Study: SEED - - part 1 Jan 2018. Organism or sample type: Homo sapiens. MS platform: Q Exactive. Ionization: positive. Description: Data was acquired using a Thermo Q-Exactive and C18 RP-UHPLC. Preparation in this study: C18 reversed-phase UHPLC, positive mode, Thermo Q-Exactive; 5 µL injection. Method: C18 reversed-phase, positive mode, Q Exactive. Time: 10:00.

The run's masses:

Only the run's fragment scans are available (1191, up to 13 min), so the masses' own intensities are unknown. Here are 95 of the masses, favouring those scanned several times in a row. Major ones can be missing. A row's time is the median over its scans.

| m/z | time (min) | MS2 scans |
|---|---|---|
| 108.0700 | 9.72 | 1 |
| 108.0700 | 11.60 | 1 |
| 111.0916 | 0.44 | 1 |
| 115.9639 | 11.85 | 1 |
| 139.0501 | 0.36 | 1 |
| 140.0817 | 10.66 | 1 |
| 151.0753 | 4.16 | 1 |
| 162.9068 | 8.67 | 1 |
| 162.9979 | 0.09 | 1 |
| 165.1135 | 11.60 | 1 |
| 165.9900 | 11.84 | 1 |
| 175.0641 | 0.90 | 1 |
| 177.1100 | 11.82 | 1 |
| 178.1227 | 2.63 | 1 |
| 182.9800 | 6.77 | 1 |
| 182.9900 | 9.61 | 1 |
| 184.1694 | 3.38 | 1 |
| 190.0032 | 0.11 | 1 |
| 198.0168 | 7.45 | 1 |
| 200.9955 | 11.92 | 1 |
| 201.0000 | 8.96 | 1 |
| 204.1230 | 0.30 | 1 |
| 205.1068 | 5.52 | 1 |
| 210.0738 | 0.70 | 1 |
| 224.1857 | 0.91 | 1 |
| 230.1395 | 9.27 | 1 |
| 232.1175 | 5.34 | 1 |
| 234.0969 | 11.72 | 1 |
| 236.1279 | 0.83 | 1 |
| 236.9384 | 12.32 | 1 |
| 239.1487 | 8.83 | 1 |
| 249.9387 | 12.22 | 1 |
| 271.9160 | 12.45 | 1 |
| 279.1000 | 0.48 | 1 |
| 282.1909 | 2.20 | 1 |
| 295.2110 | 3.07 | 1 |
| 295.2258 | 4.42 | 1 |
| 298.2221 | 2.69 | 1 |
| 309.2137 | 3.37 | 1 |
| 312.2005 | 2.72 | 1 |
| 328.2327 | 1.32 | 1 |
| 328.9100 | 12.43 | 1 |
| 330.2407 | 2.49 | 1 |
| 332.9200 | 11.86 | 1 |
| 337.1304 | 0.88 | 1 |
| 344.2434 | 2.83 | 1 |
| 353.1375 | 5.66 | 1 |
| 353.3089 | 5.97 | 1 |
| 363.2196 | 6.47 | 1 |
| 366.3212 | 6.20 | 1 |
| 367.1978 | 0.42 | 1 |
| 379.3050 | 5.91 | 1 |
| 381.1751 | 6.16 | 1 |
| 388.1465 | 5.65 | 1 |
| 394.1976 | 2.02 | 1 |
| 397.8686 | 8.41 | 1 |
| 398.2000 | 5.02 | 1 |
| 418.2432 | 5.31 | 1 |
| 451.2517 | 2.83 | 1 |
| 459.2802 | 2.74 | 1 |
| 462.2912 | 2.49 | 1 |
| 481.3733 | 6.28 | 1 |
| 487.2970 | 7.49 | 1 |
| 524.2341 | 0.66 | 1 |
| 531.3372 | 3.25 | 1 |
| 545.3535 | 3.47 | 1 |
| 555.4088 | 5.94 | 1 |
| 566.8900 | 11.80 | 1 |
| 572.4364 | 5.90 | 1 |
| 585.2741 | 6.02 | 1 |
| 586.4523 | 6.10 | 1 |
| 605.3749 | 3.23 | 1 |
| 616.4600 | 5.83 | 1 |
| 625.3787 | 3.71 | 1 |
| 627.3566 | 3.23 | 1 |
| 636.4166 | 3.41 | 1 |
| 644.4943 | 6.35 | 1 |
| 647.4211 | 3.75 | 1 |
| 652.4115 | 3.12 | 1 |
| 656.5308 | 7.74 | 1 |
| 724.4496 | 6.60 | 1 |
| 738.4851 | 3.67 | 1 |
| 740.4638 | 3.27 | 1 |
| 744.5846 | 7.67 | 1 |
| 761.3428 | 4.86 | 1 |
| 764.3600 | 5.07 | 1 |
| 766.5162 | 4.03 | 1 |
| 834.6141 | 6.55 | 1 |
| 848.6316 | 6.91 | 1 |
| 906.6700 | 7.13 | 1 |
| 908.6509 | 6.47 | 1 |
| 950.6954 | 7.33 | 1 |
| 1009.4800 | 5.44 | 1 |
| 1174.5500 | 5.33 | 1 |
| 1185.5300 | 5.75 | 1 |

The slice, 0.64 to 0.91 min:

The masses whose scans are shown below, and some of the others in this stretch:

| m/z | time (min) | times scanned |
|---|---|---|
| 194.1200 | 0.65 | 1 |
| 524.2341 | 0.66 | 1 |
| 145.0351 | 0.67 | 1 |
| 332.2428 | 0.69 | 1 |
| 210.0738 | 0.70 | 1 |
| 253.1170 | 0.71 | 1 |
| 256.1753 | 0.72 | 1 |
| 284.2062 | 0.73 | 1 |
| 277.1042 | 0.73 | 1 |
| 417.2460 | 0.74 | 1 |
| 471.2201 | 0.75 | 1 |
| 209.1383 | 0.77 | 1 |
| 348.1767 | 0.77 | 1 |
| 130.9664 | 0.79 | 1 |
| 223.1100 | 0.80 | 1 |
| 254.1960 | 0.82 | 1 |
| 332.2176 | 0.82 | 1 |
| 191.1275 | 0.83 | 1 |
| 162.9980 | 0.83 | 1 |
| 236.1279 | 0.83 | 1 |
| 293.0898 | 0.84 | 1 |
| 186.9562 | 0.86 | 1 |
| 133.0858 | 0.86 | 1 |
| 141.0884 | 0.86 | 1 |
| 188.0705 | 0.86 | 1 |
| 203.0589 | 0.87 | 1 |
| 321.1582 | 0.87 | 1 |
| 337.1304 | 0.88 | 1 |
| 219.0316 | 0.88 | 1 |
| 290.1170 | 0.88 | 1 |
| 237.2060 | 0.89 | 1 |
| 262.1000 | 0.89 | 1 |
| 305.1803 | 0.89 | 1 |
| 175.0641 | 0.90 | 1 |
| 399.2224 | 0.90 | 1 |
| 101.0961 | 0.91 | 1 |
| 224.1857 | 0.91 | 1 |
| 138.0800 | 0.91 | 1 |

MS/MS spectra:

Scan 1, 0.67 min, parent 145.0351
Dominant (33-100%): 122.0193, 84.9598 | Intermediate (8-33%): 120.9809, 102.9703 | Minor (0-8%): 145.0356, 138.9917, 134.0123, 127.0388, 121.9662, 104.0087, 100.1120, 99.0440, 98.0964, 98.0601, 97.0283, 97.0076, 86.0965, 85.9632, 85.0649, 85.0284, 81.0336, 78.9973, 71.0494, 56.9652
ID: By mass alone: 99.0440 C5H7O2+.

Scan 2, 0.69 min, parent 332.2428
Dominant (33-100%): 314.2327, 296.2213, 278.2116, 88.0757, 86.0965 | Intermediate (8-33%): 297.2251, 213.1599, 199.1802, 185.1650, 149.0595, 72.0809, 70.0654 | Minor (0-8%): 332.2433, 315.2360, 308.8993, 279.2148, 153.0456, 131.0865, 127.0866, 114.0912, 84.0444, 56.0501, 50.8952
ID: Ion formula C17H34NO5+; adduct and structure open.
Assigned peaks:
332.2433: C17H34NO5+ precursor
314.2327: C17H32NO4+
296.2213: C17H30NO3+
278.2116: C17H28NO2+
149.0595: C9H9O2+
88.0757: C4H10NO+
86.0965: C5H12N+
72.0809: C4H10N+
70.0654: C4H8N+
Candidates for C17H33NO5 [M+H]+, with the chance of each:
OCC1C(O)C(O)C(O)CN1CCCCCC1(O)CCCCC1, p=0.11
other, p=0.89

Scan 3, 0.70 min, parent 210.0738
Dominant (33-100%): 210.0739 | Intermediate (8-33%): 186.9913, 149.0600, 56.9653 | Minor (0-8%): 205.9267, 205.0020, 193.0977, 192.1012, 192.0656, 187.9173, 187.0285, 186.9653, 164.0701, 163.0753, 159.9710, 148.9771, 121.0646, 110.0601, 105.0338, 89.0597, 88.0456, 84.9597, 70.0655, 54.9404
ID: Ion formula C8H13NNaO4+; adduct and structure open. Another ion of the same compound would help confirm this.

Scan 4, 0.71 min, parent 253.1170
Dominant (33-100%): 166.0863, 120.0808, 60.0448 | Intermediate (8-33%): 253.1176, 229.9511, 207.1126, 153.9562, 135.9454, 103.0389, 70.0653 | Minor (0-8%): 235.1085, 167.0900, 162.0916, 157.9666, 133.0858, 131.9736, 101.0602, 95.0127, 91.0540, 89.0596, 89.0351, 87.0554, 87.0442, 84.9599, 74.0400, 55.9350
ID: Level 3: C12H16N2O4 | [M+H]+ | Ser-phe or isomer | NC(CO)C(=O)NC(Cc1ccccc1)C(=O)O. Compound class: Organic acids and derivatives / Carboxylic acids and derivatives.
Assigned peaks:
253.1176: C12H17N2O4+ precursor
235.1085: C12H15N2O3+
207.1126: C11H15N2O2+
166.0863: C9H12NO2+
162.0916: C10H12NO+
120.0808: C8H10N+
87.0554: C3H7N2O+
70.0653: C4H8N+
60.0448: C2H6NO+

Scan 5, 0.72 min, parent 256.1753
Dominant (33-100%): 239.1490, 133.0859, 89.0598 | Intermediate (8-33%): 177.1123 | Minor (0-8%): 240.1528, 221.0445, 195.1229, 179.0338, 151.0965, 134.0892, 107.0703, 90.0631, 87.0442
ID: Likely pentaethylene glycol, OCCOCCOCCOCCOCCO or a close isomer (C10H22O6, [M+NH4]+). Class: Organooxygen compounds.
Assigned peaks:
239.1490: C10H23O6+
177.1123: C8H17O4+
151.0965: C6H15O4+
133.0859: C6H13O3+
89.0598: C4H9O2+
Candidates for C10H22O6 [M+NH4]+, with the chance of each:
pentaethylene glycol, OCCOCCOCCOCCOCCO, p=0.46
other, p=0.54

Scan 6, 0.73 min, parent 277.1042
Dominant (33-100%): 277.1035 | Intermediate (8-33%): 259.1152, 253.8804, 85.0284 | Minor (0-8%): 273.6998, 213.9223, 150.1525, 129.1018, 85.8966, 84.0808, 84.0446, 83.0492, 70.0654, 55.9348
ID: Comes out with scan 5, and the two masses fit one molecule, C10H22O6, as [M+NH4]+ there and [M+K]+ here. Going by this scan only: By mass alone: 85.0284 C4H5O2+, 84.0808 C5H10N+, 84.0446 C4H6NO+, 83.0492 C5H7O+, 70.0654 C4H8N+.

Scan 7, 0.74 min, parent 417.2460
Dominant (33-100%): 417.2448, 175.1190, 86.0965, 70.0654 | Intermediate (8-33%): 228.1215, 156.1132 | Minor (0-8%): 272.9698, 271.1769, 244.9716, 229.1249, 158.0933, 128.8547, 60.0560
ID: Ion C17H33N6O6+, likely [M+H]+ of C17H32N6O6; structure open. Class: Polypeptides.
Assigned peaks:
417.2448: C17H33N6O6+ precursor
271.1769: C12H23N4O3+
228.1215: C9H16N4O3+•
175.1190: C6H15N4O2+
158.0933: C6H12N3O2+
156.1132: C7H14N3O+
86.0965: C5H12N+
70.0654: C4H8N+
Candidates for C17H32N6O6 [M+H]+, with the chance of each:
glutamylleucylarginine, CC(C)CC(NC(=O)C(N)CCC(=O)O)C(=O)NC(CCCN=C(N)N)C(=O)O, p=0.09
CC(C)CC(NC(=O)CCC(N)C(=O)O)C(=O)NC(CCCN=C(N)N)C(=O)O, p=0.06
leucylglutamylarginine, CC(C)CC(N)C(=O)NC(CCC(=O)O)C(=O)NC(CCCN=C(N)N)C(=O)O, p=0.04
other, p=0.81

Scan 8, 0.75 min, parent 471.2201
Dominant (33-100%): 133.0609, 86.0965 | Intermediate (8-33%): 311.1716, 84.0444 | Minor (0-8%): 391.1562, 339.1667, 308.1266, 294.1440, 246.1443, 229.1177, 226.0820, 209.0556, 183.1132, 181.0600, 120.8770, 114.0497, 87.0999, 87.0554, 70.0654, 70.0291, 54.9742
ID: Ion C19H31N6O8+, likely [M+H]+ of C19H30N6O8; structure open. Class: Polypeptides.
Assigned peaks:
339.1667: C15H23N4O5+
294.1440: C14H20N3O4+
246.1443: C10H20N3O4+
226.0820: C9H12N3O4+
133.0609: C4H9N2O3+
87.0554: C3H7N2O+
86.0965: C5H12N+
84.0444: C4H6NO+
Candidates for C19H30N6O8 [M+H]+, with the chance of each:
CC(C)CC(NC(=O)C(CC(N)=O)NC(=O)C1CCC(=O)N1)C(=O)NC(CC(N)=O)C(=O)O (in silico), p=0.20
other, p=0.80

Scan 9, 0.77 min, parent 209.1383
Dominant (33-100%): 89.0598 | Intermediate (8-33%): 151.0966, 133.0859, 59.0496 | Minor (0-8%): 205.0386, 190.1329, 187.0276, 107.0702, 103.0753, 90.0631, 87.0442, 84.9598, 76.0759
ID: Ion formula C9H21O5+; adduct and structure open. Class: Organooxygen compounds.
Assigned peaks:
151.0966: C6H15O4+
133.0859: C6H13O3+
107.0702: C4H11O3+
103.0753: C5H11O2+
89.0598: C4H9O2+
59.0496: C3H7O+

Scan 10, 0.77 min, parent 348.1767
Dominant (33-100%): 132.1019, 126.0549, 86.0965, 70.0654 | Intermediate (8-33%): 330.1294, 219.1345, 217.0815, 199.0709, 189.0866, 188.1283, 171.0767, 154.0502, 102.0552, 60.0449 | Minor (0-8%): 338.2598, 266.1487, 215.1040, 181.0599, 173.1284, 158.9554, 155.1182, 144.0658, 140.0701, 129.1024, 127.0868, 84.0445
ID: Tentatively Ser-Glu-Ile, CCC(C)C(NC(=O)C(CCC(=O)O)NC(=O)C(N)CO)C(=O)O or a related isomer (C14H25N3O7, [M+H]+).
Assigned peaks:
219.1345: C9H19N2O4+
217.0815: C8H13N2O5+
199.0709: C8H11N2O4+
189.0866: C7H13N2O4+
188.1283: C9H18NO3+
173.1284: C8H17N2O2+
171.0767: C7H11N2O3+
154.0502: C7H8NO3+
144.0658: C6H10NO3+
132.1019: C6H14NO2+
126.0549: C6H8NO2+
102.0552: C4H8NO2+
86.0965: C5H12N+
84.0445: C4H6NO+
70.0654: C4H8N+
60.0449: C2H6NO+
Candidates for C14H25N3O7 [M+H]+, with the chance of each:
Ser-Glu-Ile, CCC(C)C(NC(=O)C(CCC(=O)O)NC(=O)C(N)CO)C(=O)O, p=0.11
Ser-Glu-Leu, CC(C)CC(NC(=O)C(CCC(=O)O)NC(=O)C(N)CO)C(=O)O, p=0.11
other, p=0.78

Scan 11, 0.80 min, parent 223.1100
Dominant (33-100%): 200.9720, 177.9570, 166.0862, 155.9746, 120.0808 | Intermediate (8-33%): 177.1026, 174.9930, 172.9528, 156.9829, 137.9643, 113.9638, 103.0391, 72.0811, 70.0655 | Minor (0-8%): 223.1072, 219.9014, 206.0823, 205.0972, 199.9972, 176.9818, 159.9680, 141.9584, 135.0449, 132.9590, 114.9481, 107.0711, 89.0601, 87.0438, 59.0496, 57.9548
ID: By mass alone: 103.0391 C4H7O3+, 72.0811 C4H10N+, 70.0655 C4H8N+, 59.0496 C3H7O+.

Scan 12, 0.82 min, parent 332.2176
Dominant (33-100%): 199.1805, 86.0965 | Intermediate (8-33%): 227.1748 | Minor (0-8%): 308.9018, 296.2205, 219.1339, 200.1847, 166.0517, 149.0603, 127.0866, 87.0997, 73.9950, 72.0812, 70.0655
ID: Ion C15H30N3O5+, likely [M+H]+ of C15H29N3O5; structure open. Class: Polypeptides.
Assigned peaks:
227.1748: C12H23N2O2+
199.1805: C11H23N2O+
86.0965: C5H12N+
70.0655: C4H8N+

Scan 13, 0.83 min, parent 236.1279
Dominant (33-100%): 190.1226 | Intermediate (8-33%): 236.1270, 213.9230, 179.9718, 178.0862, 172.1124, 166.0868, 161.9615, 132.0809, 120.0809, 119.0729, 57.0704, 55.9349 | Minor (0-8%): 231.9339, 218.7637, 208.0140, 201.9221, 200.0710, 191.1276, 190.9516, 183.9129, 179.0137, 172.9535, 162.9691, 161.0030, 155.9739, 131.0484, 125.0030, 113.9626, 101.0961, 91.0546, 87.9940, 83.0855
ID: Tentatively 2-(3-oxobutylamino)-3-phenylpropanoic acid, CC(=O)CCNC(Cc1ccccc1)C(=O)O (C13H17NO3, [M+H]+). Class: Carboxylic acids and derivatives.
Assigned peaks:
236.1270: C13H18NO3+ precursor
190.1226: C12H16NO+
178.0862: C10H12NO2+
172.1124: C12H14N+
166.0868: C9H12NO2+
132.0809: C9H10N+
120.0809: C8H10N+
119.0729: C8H9N+•
83.0855: C6H11+
57.0704: C4H9+
Candidates for C13H17NO3 [M+H]+, with the chance of each:
2-(3-oxobutylamino)-3-phenylpropanoic acid, CC(=O)CCNC(Cc1ccccc1)C(=O)O, p=0.62
other, p=0.38

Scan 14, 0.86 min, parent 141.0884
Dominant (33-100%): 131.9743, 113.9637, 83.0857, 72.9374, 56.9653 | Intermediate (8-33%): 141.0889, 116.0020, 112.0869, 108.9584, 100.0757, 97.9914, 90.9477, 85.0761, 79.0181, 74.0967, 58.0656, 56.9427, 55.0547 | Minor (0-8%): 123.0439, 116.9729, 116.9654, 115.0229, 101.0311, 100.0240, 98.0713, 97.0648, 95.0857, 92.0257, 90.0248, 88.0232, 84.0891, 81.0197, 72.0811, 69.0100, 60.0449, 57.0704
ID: By mass alone: 112.0869 C5H10N3+, 100.0757 C5H10NO+, 85.0761 C4H9N2+, 74.0967 C4H12N+.

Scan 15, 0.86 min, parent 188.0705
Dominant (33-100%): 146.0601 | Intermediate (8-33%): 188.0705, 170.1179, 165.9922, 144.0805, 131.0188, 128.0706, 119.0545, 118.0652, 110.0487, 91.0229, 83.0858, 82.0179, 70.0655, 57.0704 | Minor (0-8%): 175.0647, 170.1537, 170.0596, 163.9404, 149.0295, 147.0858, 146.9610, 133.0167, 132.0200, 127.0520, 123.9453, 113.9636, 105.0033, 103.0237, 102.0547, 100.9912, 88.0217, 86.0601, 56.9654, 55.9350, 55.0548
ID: Ion formula C11H10NO2+; adduct and structure open.

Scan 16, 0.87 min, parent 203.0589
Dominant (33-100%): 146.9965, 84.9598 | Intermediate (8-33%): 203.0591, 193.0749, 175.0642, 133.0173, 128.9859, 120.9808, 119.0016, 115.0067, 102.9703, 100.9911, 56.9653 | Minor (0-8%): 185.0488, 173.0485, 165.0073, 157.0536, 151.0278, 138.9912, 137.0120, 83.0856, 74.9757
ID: Likely calcium adduct ion: CaC7H15O4+.

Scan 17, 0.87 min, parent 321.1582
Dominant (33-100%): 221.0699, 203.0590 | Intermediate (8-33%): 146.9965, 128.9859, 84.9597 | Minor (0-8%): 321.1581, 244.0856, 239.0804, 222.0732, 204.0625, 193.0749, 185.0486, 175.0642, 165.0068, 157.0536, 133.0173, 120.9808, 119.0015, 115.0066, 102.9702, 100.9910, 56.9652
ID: Likely calcium adduct ion: CaC13H29O6+.

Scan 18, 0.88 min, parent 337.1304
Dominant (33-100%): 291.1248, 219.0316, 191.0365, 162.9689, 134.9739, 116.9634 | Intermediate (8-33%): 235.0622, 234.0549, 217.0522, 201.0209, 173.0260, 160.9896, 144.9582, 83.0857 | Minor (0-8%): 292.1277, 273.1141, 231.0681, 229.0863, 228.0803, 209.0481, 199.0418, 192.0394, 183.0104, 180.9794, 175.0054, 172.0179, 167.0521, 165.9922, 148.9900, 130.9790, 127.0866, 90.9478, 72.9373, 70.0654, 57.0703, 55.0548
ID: Likely iron adduct ion: FeC13H29O6+.

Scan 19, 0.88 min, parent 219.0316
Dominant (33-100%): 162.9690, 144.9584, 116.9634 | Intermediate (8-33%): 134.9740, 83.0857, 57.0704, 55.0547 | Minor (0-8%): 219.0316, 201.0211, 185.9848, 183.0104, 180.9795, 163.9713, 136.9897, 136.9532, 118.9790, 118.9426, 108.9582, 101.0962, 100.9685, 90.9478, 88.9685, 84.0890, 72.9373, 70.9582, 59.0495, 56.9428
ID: Likely iron adduct ion: FeC7H15O4+.

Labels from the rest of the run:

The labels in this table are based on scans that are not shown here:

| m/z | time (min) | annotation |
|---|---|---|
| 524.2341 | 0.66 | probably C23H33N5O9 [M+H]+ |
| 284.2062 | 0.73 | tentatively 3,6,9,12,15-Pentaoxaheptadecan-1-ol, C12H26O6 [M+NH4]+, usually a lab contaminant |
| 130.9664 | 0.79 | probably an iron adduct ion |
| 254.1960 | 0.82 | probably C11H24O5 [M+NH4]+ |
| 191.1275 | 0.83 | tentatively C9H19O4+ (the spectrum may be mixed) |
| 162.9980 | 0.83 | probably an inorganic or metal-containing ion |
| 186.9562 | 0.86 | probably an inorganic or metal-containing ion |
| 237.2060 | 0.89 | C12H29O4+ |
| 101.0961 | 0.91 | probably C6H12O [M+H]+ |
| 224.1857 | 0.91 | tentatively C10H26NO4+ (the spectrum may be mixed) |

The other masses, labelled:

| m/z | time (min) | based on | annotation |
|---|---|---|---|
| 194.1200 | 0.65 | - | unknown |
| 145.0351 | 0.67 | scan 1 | unknown |
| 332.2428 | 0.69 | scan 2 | C17H34NO5+ |
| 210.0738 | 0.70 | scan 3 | probably C8H13NNaO4+ |
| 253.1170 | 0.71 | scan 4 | tentatively Ser-phe or an isomer, C12H16N2O4 [M+H]+ |
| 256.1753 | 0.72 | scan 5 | likely pentaethylene glycol or an isomer, C10H22O6 [M+NH4]+, usually a lab contaminant |
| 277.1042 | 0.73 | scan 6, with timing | probably [M+K]+ of the molecule that gives 256.1753 (likely pentaethylene glycol or an isomer), usually a lab contaminant |
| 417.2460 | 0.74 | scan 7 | probably C17H32N6O6 [M+H]+ |
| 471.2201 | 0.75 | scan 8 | probably C19H30N6O8 [M+H]+ |
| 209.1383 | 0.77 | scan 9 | C9H21O5+ |
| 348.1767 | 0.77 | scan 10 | tentatively Ser-Glu-Ile or an isomer, C14H25N3O7 [M+H]+ |
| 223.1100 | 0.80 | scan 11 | unknown |
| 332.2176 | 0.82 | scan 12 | probably C15H29N3O5 [M+H]+ |
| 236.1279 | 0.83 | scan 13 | tentatively 2-(3-oxobutylamino)-3-phenylpropanoic acid, C13H17NO3 [M+H]+ |
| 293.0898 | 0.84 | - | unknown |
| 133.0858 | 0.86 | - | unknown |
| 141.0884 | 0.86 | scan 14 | unknown |
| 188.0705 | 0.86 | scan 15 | probably C11H10NO2+ |
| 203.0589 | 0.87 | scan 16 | probably a calcium adduct ion |
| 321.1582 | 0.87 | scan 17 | probably a calcium adduct ion |
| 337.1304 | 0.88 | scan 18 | probably an iron adduct ion |
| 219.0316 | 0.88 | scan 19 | probably an iron adduct ion |
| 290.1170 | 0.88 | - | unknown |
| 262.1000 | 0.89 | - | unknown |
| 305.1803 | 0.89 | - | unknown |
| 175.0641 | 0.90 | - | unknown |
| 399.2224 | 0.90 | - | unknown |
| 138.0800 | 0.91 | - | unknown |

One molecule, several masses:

- At 0.72 min, 2 masses probably come from one molecule, likely pentaethylene glycol or an isomer (C10H22O6), usually a lab contaminant: 256.1753 [M+NH4]+ and 277.1042 [M+K]+.